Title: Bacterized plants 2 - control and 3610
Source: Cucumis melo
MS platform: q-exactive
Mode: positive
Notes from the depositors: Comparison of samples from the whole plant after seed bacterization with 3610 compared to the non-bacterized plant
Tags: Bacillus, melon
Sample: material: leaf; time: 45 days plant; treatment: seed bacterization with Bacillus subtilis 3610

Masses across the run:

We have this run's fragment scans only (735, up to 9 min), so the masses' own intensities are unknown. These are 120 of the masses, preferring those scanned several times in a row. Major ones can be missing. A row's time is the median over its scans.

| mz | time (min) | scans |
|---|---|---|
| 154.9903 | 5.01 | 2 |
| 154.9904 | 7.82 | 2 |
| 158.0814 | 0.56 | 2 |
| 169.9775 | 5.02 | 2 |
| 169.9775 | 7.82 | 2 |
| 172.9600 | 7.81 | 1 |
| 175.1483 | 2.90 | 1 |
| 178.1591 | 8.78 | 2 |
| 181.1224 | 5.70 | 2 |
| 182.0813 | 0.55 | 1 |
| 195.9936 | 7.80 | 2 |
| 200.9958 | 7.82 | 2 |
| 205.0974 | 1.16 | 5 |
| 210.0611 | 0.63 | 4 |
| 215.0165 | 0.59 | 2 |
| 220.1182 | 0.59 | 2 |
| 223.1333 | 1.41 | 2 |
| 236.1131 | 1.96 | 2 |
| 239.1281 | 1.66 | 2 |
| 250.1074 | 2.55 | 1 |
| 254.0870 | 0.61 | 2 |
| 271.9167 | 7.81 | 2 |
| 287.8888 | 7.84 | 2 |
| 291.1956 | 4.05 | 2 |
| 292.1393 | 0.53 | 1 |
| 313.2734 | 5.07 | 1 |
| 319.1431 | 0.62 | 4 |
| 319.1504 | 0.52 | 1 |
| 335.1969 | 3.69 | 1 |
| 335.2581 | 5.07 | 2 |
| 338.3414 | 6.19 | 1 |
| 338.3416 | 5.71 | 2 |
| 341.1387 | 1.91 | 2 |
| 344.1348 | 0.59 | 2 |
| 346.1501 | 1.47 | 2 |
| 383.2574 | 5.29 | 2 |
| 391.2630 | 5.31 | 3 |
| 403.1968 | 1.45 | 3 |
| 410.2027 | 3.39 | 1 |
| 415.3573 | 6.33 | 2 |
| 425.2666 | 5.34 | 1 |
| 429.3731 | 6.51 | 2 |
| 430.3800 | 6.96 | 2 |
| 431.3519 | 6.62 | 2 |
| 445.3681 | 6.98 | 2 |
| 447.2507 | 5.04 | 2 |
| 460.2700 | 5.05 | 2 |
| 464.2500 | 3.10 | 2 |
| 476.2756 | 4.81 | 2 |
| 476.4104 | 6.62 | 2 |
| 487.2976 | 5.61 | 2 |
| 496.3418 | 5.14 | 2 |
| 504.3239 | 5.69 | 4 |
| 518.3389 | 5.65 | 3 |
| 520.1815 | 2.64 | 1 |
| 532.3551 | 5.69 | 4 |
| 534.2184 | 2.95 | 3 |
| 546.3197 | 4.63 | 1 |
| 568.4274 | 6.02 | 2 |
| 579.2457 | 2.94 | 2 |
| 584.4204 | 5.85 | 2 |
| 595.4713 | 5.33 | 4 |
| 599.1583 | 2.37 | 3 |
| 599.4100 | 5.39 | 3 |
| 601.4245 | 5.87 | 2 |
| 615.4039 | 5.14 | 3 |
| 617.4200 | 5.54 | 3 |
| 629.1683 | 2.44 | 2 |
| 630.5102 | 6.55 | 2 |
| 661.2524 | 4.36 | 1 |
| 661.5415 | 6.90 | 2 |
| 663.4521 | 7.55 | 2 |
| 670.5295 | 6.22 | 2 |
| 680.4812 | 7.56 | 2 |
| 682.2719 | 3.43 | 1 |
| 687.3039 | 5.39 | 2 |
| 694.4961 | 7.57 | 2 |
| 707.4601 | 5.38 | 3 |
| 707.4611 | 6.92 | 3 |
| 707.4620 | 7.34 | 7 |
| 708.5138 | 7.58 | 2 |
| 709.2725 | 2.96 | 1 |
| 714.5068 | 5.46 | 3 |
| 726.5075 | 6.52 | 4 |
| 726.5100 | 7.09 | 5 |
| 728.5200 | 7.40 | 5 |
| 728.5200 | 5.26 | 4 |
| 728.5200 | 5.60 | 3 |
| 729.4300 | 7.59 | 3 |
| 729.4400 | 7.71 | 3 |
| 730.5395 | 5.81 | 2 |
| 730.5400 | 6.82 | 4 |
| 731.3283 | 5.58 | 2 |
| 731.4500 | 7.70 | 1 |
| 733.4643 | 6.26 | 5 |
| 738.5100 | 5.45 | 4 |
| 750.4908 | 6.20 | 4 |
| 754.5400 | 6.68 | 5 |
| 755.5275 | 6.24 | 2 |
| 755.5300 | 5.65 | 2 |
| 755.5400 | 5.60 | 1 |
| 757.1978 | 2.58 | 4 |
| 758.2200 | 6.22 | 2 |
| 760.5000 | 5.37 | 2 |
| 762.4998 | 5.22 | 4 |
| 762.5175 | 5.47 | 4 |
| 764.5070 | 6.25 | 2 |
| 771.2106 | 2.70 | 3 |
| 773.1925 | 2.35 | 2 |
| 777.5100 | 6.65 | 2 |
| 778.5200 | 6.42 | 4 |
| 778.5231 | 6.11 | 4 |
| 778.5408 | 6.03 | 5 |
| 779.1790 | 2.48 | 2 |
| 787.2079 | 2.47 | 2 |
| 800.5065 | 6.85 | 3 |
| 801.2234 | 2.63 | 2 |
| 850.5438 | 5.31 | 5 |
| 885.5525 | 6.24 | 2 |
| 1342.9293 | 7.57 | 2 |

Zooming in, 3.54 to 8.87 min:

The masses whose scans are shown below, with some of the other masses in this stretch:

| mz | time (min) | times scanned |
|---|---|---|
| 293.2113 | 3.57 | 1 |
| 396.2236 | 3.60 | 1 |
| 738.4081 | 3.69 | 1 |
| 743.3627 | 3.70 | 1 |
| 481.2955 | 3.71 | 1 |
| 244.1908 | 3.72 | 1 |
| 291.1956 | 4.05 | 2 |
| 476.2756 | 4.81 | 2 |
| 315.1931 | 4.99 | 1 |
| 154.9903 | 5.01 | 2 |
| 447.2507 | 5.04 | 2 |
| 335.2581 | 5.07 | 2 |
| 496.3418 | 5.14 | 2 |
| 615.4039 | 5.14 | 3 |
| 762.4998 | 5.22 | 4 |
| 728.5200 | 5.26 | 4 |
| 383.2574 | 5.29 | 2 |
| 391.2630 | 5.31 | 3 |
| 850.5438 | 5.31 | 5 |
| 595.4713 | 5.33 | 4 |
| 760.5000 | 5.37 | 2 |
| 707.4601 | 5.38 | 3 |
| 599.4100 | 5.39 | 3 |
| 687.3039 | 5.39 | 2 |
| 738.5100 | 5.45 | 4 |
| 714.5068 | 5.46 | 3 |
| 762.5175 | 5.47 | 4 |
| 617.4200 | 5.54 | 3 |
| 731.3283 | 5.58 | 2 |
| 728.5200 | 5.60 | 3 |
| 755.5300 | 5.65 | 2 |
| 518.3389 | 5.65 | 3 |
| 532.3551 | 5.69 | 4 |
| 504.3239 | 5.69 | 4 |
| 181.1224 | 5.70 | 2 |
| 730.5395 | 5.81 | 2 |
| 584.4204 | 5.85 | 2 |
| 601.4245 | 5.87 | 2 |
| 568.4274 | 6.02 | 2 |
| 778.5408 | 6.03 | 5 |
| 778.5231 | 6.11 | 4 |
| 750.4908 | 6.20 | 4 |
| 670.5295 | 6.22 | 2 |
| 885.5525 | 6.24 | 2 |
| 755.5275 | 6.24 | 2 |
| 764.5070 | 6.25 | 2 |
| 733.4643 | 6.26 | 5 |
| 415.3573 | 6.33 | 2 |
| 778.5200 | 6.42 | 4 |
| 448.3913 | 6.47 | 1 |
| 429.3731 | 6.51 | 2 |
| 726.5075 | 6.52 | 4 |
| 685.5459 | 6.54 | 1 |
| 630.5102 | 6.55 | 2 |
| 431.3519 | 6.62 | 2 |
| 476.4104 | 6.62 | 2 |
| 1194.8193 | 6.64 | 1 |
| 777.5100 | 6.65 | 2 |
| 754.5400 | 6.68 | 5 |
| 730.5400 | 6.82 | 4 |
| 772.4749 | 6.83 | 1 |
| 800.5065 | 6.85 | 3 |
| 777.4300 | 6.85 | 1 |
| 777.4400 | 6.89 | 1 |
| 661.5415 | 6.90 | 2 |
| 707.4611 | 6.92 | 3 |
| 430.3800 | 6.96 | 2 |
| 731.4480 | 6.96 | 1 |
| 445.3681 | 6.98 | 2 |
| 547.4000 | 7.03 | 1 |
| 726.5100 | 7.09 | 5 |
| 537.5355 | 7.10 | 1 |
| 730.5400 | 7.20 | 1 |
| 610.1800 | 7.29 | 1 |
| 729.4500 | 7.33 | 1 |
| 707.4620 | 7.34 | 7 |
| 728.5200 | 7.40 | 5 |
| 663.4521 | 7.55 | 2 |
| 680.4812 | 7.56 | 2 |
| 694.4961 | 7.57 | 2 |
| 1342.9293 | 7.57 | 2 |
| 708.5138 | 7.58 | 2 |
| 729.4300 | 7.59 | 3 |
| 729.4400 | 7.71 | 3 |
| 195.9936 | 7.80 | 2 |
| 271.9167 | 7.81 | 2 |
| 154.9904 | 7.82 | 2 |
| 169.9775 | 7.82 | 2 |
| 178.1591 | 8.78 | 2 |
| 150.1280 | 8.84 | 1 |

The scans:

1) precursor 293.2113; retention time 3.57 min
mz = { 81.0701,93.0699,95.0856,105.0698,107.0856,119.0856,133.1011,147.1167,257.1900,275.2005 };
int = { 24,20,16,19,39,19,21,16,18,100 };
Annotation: Ion formula C18H29O3+; adduct and structure open.
Fragment ions: 275.2005: C18H27O2+; 257.1900: C18H25O+; 147.1167: C11H15+; 133.1011: C10H13+; 119.0856: C9H11+; 107.0856: C8H11+; 105.0698: C8H9+; 95.0856: C7H11+; 93.0699: C7H9+; 81.0701: C6H9+

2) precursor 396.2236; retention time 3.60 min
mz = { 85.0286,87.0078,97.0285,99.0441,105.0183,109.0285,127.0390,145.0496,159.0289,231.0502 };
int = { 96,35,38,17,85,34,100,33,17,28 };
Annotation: Likely formula C17H30O9 ([M+NH4]+, ion C17H34NO9+).
Fragment ions: 159.0289: C6H7O5+; 145.0496: C6H9O4+; 127.0390: C6H7O3+; 109.0285: C6H5O2+; 105.0183: C3H5O4+; 99.0441: C5H7O2+; 97.0285: C5H5O2+; 87.0078: C3H3O3+; 85.0286: C4H5O2+
Structure candidates for C17H30O9 [M+NH4]+, most likely first: 0.17 CCCCCCCCOC1OC(COC(=O)CC(=O)O)C(O)C(O)C1O (in silico); 0.83 not listed

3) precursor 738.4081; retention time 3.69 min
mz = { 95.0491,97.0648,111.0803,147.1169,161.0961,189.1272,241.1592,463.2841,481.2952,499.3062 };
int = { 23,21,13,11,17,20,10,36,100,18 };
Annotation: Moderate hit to Cucurbitacin B 2-O-beta-D-glucoside, CC(=O)OC(C)(C)C=CC(=O)C(C)(O)C1C(O)CC2(C)C3CC=C4C(CC(OC5OC(CO)C(O)C(O)C5O)C(=O)C4(C)C)C3(C)C(=O)CC12C; C38H56O13 as [M+NH4]+. The formula is firmer than the structure.
Fragment ions: 481.2952: C30H41O5+; 241.1592: C17H21O+; 189.1272: C13H17O+; 161.0961: C11H13O+; 147.1169: C11H15+; 111.0803: C7H11O+; 97.0648: C6H9O+; 95.0491: C6H7O+

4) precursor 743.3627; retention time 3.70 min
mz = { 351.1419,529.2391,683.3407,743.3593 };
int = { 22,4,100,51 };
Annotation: Appears at about the same time as scan 3, and the two masses fit one molecule, C38H56O13, as [M+NH4]+ there and [M+Na]+ here. Likely Cucurbitacin B 2-O-beta-D-glucoside, CC(=O)OC(C)(C)C=CC(=O)C(C)(O)C1C(O)CC2(C)C3CC=C4C(CC(OC5OC(CO)C(O)C(O)C5O)C(=O)C4(C)C)C3(C)C(=O)CC12C or a close isomer (C38H56O13, [M+Na]+).
Fragment ions: 743.3593: C38H56NaO13+ (precursor); 683.3407: C36H52NaO11+; 351.1419: C16H24NaO7+
Structure candidates for C38H56O13 [M+Na]+, most likely first: 0.49 Cucurbitacin B 2-O-beta-D-glucoside, CC(=O)OC(C)(C)C=CC(=O)C(C)(O)C1C(O)CC2(C)C3CC=C4C(CC(OC5OC(CO)C(O)C(O)C5O)C(=O)C4(C)C)C3(C)C(=O)CC12C; 0.05 CC(=O)OC(C)(C)C=CC(=O)C(C)(O)C1C(OC2OC(CO)C(O)C(O)C2O)CC2(C)C3CC=C4C(CC(O)C(=O)C4(C)C)C3(C)C(=O)CC12C; 0.05 CC(=O)OC(C)(C)C=CC(=O)C(C)(O)C1C(O)CC2(C)C3CC=C4C(CC5OC6OC(CO)C(O)C(O)C6OC5(O)C4(C)C)C3(C)C(=O)CC12C; 0.41 not listed

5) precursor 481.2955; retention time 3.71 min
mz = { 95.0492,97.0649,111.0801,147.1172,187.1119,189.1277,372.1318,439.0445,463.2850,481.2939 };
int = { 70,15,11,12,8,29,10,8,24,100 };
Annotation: Ion formula C30H41O5+; adduct and structure open.
Fragment ions: 481.2939: C30H41O5+ (precursor); 463.2850: C30H39O4+; 189.1277: C13H17O+; 187.1119: C13H15O+; 147.1172: C11H15+; 111.0801: C7H11O+; 97.0649: C6H9O+; 95.0492: C6H7O+

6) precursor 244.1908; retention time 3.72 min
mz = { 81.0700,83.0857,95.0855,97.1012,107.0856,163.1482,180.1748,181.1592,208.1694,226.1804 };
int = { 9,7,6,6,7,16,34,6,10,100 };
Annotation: Likely formula C13H25NO3 ([M+H]+, ion C13H26NO3+).
Fragment ions: 226.1804: C13H24NO2+; 208.1694: C13H22NO+; 181.1592: C12H21O+; 180.1748: C12H22N+; 163.1482: C12H19+; 107.0856: C8H11+; 97.1012: C7H13+; 95.0855: C7H11+; 83.0857: C6H11+; 81.0700: C6H9+
Structure candidates for C13H25NO3 [M+H]+, most likely first: 0.21 13-amino-13-oxotridecanoic acid, NC(=O)CCCCCCCCCCCC(=O)O (in silico); 0.79 not listed

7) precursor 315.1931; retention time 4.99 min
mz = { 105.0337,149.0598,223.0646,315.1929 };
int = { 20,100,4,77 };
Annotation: Likely formula C18H28O3 ([M+Na]+, ion C18H28NaO3+). This ion alone may not settle the call.
Fragment ions: 315.1929: C18H28NaO3+ (precursor); 149.0598: C9H9O2+; 105.0337: C7H5O+

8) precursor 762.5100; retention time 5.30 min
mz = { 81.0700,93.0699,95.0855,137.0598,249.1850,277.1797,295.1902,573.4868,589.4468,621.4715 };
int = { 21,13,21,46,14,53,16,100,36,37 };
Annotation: Fragments with one fitting formula: 95.0855 C7H11+, 93.0699 C7H9+, 81.0700 C6H9+.

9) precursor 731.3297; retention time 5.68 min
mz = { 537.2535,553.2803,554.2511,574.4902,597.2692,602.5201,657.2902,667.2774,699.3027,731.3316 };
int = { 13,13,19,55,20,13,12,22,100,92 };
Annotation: Neutral losses: CH4O to 699.3027.

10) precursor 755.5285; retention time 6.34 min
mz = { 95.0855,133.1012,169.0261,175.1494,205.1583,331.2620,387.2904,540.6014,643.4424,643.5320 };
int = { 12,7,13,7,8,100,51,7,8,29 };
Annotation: Fragments with one fitting formula: 133.1012 C10H13+, 95.0855 C7H11+.

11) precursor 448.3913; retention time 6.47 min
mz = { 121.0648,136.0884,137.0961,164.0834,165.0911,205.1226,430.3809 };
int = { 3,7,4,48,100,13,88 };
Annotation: Candidate ion formulas, none certain: C25H55NO3P+, score 0.79; C27H50N3O2+, score 0.13. Top candidate: [M+H]+ of C25H54NO3P. Neutral losses: H2O to 430.3809.

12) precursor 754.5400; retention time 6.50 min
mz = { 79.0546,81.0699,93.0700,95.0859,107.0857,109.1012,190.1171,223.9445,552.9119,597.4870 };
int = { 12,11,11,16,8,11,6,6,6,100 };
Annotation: Likely formula C42H73O8P ([M+NH4]+, ion C42H77NO8P+).
Fragment ions: 109.1012: C8H13+; 107.0857: C8H11+; 95.0859: C7H11+; 93.0700: C7H9+; 81.0699: C6H9+; 79.0546: C6H7+

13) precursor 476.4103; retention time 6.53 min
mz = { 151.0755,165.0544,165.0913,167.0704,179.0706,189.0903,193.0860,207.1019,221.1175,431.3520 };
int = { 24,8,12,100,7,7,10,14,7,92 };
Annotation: Best ion formula, uncertain: C30H54NO3+. The call may need more than this one scan.
Fragment ions: 431.3520: C28H47O3+; 221.1175: C13H17O3+; 207.1019: C12H15O3+; 193.0860: C11H13O3+; 189.0903: C12H13O2+; 179.0706: C10H11O3+; 167.0704: C9H11O3+; 165.0913: C10H13O2+; 165.0544: C9H9O3+; 151.0755: C9H11O2+

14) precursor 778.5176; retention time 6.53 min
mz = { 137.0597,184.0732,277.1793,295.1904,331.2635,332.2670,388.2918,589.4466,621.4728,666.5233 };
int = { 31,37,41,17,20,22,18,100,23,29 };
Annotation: No annotation.

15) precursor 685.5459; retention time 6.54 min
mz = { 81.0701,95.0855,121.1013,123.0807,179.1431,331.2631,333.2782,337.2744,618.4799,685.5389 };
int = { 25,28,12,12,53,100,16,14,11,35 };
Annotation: Fragments with one fitting formula: 123.0807 C8H11O+, 121.1013 C9H13+, 95.0855 C7H11+, 81.0701 C6H9+.

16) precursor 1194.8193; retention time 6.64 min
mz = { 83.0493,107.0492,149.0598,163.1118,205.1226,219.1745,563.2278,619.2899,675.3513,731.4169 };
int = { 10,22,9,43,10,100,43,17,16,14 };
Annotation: Likely Antioxidant 1010, CC(C)(C)c1cc(CCC(=O)OCC(COC(=O)CCc2cc(C(C)(C)C)c(O)c(C(C)(C)C)c2)(COC(=O)CCc2cc(C(C)(C)C)c(O)c(C(C)(C)C)c2)COC(=O)CCc2cc(C(C)(C)C)c(O)c(C(C)(C)C)c2)cc(C(C)(C)C)c1O (C73H108O12, [M+NH4]+).
Fragment ions: 731.4169: C44H59O9+; 675.3513: C40H51O9+; 219.1745: C15H23O+; 205.1226: C13H17O2+; 163.1118: C11H15O+; 149.0598: C9H9O2+; 107.0492: C7H7O+ hydroxybenzyl; 83.0493: C5H7O+
Structure candidates for C73H108O12 [M+NH4]+, most likely first: 0.85 Antioxidant 1010, CC(C)(C)c1cc(CCC(=O)OCC(COC(=O)CCc2cc(C(C)(C)C)c(O)c(C(C)(C)C)c2)(COC(=O)CCc2cc(C(C)(C)C)c(O)c(C(C)(C)C)c2)COC(=O)CCc2cc(C(C)(C)C)c(O)c(C(C)(C)C)c2)cc(C(C)(C)C)c1O; 0.15 not listed

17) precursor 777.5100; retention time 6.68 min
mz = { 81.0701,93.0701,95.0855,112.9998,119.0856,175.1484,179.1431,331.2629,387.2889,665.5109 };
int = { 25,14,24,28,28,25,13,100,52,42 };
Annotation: Fragments with one fitting formula: 119.0856 C9H11+, 95.0855 C7H11+, 93.0701 C7H9+, 81.0701 C6H9+.

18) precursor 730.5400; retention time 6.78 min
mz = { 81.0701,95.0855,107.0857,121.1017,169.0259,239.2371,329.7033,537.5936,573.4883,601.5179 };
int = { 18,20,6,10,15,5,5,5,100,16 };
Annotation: Best ion formula, uncertain: C40H77NO8P+.
Fragment ions: 601.5179: C39H69O4+; 573.4883: C37H65O4+; 239.2371: C16H31O+; 169.0259: C4H10O5P+; 121.1017: C9H13+; 107.0857: C8H11+; 95.0855: C7H11+; 81.0701: C6H9+

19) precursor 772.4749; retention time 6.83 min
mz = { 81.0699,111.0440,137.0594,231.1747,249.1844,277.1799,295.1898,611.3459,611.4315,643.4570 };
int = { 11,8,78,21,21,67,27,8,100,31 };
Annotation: Fragments with one fitting formula: 111.0440 C6H7O2+, 81.0699 C6H9+.

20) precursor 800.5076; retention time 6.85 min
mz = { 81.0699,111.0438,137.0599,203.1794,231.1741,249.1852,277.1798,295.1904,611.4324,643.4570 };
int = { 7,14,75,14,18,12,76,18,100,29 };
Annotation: Fragments with one fitting formula: 81.0699 C6H9+.

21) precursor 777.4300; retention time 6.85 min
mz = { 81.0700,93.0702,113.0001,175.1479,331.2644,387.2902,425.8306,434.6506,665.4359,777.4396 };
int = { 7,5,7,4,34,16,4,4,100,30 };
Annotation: Fragments with one fitting formula: 93.0702 C7H9+, 81.0700 C6H9+.

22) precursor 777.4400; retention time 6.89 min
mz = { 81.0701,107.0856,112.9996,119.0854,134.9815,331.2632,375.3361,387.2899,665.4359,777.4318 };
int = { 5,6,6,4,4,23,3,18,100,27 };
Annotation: Fragments with one fitting formula: 107.0856 C8H11+, 81.0701 C6H9+.

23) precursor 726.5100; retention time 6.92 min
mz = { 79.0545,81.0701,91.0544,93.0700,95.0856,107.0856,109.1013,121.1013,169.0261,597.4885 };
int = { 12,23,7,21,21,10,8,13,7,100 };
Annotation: [M+NH4]+ of C40H69O8P; a weak lead is CCC=CCC=CCC=CCCCCCCCC(=O)OC(COC(=O)CCCCCCCC=CCC=CCCCCC)COP(=O)(O)OC or something close to it. Likely class: Glycerophospholipids.
Fragment ions: 597.4885: C39H65O4+; 169.0261: C4H10O5P+; 121.1013: C9H13+; 109.1013: C8H13+; 107.0856: C8H11+; 95.0856: C7H11+; 93.0700: C7H9+; 91.0544: C7H7+; 81.0701: C6H9+; 79.0545: C6H7+

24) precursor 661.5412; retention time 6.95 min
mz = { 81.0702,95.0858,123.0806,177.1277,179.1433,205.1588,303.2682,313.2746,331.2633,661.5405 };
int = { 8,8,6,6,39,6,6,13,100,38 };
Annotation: Candidate ion formulas, none certain: C41H73O6+, score 0.85. Top candidate: [M+H]+ of C41H72O6. If C41H73O6+: fragment formulas: 331.2633 C22H35O2+, 313.2746 C19H37O3+, 303.2682 C21H35O+, 205.1588 C14H21O+, 179.1433 C12H19O+, 177.1277 C12H17O+, 123.0806 C8H11O+, 95.0858 C7H11+, 81.0702 C6H9+.

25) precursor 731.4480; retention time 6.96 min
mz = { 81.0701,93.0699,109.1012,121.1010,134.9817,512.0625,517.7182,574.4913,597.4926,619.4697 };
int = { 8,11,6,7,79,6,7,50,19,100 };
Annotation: Fragments with one fitting formula: 121.1010 C9H13+, 109.1012 C8H13+, 93.0699 C7H9+, 81.0701 C6H9+.

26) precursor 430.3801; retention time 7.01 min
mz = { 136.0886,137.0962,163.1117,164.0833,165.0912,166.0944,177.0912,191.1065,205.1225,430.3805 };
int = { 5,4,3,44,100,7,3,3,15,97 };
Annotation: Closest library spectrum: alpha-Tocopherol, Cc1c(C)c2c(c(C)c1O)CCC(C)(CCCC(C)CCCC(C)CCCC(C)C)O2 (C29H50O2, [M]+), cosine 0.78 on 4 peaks; too weak to name it.

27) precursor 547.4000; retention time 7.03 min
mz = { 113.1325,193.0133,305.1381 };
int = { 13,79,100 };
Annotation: Likely formula C33H54O6 ([M+H]+, ion C33H55O6+).
Fragment ions: 305.1381: C17H21O5+; 193.0133: C9H5O5+; 113.1325: C8H17+

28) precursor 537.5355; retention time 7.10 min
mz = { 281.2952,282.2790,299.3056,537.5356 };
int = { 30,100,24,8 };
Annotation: Likely N-[2-(hexadecanoylamino)ethyl]hexadecanamide, CCCCCCCCCCCCCCCC(=O)NCCNC(=O)CCCCCCCCCCCCCCC or a close isomer (C34H68N2O2, [M+H]+).
Fragment ions: 537.5356: C34H69N2O2+ (precursor); 299.3056: C18H39N2O+; 282.2790: C18H36NO+; 281.2952: C18H37N2+

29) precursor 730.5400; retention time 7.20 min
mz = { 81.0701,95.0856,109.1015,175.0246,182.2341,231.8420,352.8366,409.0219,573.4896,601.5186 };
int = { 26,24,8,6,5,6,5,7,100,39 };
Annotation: Best ion formula, uncertain: C40H77NO8P+.
Fragment ions: 601.5186: C39H69O4+; 573.4896: C37H65O4+; 109.1015: C8H13+; 95.0856: C7H11+; 81.0701: C6H9+

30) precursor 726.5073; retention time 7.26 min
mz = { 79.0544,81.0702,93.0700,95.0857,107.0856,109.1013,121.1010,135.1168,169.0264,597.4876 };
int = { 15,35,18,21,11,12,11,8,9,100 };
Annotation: [M+NH4]+ of C40H69O8P; a weak lead is CCC=CCC=CCC=CCCCCCCCC(=O)OC(COC(=O)CCCCCCCC=CCC=CCCCCC)COP(=O)(O)OC or something close to it. Likely class: Glycerophospholipids.
Fragment ions: 169.0264: C4H10O5P+; 135.1168: C10H15+; 121.1010: C9H13+; 109.1013: C8H13+; 107.0856: C8H11+; 95.0857: C7H11+; 93.0700: C7H9+; 81.0702: C6H9+; 79.0544: C6H7+

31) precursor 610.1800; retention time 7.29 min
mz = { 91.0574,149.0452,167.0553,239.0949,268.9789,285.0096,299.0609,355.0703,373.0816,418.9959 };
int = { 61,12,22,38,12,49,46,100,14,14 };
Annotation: Reads as siloxane background ion.

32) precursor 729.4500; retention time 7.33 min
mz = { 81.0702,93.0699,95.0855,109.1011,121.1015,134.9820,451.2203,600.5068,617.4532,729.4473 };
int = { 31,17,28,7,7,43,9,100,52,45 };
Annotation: Fragments with one fitting formula: 121.1015 C9H13+, 109.1011 C8H13+, 95.0855 C7H11+, 93.0699 C7H9+, 81.0702 C6H9+.

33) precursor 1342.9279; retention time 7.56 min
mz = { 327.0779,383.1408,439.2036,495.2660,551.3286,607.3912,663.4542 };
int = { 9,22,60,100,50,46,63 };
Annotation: Tentatively Tris(2,4-di-tert-butylphenyl)phosphate, CC(C)(C)c1ccc(OP(=O)(Oc2ccc(C(C)(C)C)cc2C(C)(C)C)Oc2ccc(C(C)(C)C)cc2C(C)(C)C)c(C(C)(C)C)c1 (C42H63O4P, [2M+NH4]+). This ion alone may not settle the call.
Fragment ions: 495.2660: C30H40O4P+; 439.2036: C26H32O4P+; 383.1408: C22H24O4P+; 327.0779: C18H16O4P+

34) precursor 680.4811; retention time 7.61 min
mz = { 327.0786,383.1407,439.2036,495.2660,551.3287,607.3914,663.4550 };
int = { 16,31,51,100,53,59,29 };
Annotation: Elutes with scan 33, and the two masses fit one molecule, C42H63O4P, as [2M+NH4]+ there and [M+NH4]+ here. Likely Tris(2,4-di-tert-butylphenyl)phosphate, CC(C)(C)c1ccc(OP(=O)(Oc2ccc(C(C)(C)C)cc2C(C)(C)C)Oc2ccc(C(C)(C)C)cc2C(C)(C)C)c(C(C)(C)C)c1 (C42H63O4P, [M+NH4]+). Likely class: Organic phosphoric acids and derivatives.
Fragment ions: 663.4550: C42H64O4P+; 607.3914: C38H56O4P+; 551.3287: C34H48O4P+; 495.2660: C30H40O4P+; 439.2036: C26H32O4P+; 383.1407: C22H24O4P+; 327.0786: C18H16O4P+
Structure candidates for C42H63O4P [M+NH4]+, most likely first: 0.84 Tris(2,4-di-tert-butylphenyl)phosphate, CC(C)(C)c1ccc(OP(=O)(Oc2ccc(C(C)(C)C)cc2C(C)(C)C)Oc2ccc(C(C)(C)C)cc2C(C)(C)C)c(C(C)(C)C)c1; 0.16 not listed

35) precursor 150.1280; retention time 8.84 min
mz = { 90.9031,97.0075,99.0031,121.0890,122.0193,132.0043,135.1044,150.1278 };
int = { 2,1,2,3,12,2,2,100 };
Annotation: Ion formula C10H16N+; adduct and structure open.

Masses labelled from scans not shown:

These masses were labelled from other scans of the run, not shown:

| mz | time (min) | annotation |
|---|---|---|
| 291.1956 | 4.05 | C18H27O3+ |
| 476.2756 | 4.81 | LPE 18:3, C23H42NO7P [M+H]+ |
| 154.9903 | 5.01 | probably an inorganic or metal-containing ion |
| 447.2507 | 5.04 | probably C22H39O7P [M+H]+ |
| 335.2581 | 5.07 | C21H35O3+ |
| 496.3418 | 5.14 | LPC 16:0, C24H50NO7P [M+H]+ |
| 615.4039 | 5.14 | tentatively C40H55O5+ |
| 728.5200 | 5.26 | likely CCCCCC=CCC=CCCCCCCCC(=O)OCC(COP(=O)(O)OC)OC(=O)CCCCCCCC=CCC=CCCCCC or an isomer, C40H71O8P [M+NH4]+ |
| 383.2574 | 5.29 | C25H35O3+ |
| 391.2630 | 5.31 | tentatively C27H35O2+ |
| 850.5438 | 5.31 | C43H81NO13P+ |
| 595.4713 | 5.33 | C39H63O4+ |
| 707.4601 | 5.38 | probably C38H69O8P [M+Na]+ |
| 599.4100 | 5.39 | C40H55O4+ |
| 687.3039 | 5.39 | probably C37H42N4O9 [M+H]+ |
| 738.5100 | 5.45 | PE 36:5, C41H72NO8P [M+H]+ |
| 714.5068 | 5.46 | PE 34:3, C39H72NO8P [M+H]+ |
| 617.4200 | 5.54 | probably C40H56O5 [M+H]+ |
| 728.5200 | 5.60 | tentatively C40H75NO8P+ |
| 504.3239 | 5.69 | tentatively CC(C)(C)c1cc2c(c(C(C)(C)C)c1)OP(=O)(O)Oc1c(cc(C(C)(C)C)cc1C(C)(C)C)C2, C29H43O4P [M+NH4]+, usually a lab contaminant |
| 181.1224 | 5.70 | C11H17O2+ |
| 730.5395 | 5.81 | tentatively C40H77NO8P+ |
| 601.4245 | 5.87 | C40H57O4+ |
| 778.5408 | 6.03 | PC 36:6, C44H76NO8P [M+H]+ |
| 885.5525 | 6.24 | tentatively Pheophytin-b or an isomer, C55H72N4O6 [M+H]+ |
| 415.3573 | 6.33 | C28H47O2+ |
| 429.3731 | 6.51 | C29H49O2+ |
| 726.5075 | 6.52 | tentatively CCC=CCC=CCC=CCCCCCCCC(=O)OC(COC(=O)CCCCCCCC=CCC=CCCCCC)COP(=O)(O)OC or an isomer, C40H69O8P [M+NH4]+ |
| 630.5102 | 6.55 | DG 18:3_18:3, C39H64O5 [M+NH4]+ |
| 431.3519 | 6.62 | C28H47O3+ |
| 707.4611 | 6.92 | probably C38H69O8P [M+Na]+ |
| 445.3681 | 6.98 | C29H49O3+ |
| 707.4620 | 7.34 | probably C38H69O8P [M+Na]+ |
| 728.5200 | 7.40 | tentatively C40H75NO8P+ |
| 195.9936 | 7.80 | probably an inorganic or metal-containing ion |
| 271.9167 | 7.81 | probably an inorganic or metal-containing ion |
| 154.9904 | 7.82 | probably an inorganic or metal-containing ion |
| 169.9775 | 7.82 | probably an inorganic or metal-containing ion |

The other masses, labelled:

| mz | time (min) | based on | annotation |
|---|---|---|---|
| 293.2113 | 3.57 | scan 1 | C18H29O3+ |
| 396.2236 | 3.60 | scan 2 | probably C17H30O9 [M+NH4]+ |
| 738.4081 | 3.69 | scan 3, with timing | probably [M+NH4]+ of the molecule that gives 743.3627 (likely Cucurbitacin B 2-O-beta-D-glucoside or an isomer) |
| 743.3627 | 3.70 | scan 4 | likely Cucurbitacin B 2-O-beta-D-glucoside or an isomer, C38H56O13 [M+Na]+ |
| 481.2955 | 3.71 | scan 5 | C30H41O5+ |
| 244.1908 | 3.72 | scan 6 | probably C13H25NO3 [M+H]+ |
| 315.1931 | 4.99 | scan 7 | probably C18H28O3 [M+Na]+ |
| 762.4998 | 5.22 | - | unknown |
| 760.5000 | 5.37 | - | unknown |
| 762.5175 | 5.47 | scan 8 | unknown |
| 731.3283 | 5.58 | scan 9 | unknown |
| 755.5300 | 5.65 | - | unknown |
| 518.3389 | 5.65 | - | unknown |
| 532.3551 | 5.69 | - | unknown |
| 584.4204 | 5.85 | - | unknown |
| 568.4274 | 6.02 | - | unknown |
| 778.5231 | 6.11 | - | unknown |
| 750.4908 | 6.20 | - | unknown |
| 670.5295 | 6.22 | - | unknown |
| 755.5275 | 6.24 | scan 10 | unknown |
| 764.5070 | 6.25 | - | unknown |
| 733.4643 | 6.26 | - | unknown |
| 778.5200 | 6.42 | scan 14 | unknown |
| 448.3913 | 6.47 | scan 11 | unknown |
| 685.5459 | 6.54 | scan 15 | unknown |
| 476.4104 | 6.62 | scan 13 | tentatively C30H54NO3+ |
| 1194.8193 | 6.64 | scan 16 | likely Antioxidant 1010, C73H108O12 [M+NH4]+, usually a lab contaminant |
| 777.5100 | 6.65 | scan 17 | unknown |
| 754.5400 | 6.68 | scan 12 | probably C42H73O8P [M+NH4]+ |
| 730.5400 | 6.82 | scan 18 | tentatively C40H77NO8P+ |
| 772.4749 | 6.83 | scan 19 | unknown |
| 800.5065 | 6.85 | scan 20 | unknown |
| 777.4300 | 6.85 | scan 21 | unknown |
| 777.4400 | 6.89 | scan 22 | unknown |
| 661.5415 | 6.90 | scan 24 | unknown |
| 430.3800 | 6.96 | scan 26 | unknown |
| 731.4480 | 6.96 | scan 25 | unknown |
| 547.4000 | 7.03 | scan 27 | probably C33H54O6 [M+H]+ |
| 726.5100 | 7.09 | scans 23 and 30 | tentatively CCC=CCC=CCC=CCCCCCCCC(=O)OC(COC(=O)CCCCCCCC=CCC=CCCCCC)COP(=O)(O)OC or an isomer, C40H69O8P [M+NH4]+ |
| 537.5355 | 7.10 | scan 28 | likely N-[2-(hexadecanoylamino)ethyl]hexadecanamide or an isomer, C34H68N2O2 [M+H]+, usually a lab contaminant |
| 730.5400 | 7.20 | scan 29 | tentatively C40H77NO8P+ |
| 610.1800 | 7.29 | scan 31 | probably a siloxane background ion |
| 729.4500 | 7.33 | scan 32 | unknown |
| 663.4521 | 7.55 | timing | probably [M+H]+ of the molecule that gives 680.4812 (likely Tris(2,4-di-tert-butylphenyl)phosphate), usually a lab contaminant |
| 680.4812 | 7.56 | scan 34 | likely Tris(2,4-di-tert-butylphenyl)phosphate, C42H63O4P [M+NH4]+, usually a lab contaminant |
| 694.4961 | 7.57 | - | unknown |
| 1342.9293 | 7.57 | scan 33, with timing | probably [2M+NH4]+ of the molecule that gives 680.4812 (likely Tris(2,4-di-tert-butylphenyl)phosphate), usually a lab contaminant |
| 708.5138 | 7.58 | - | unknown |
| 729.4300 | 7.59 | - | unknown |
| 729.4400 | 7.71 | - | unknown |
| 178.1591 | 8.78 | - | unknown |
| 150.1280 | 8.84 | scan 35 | probably C10H16N+ |

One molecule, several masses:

- At 3.70 min, 2 masses probably come from one molecule, likely Cucurbitacin B 2-O-beta-D-glucoside or an isomer (C38H56O13): 743.3627 [M+Na]+ and 738.4081 [M+NH4]+.
- At 7.56 min, 3 masses probably come from one molecule, likely Tris(2,4-di-tert-butylphenyl)phosphate (C42H63O4P), usually a lab contaminant: 680.4812 [M+NH4]+, 663.4521 [M+H]+ and 1342.9293 [2M+NH4]+.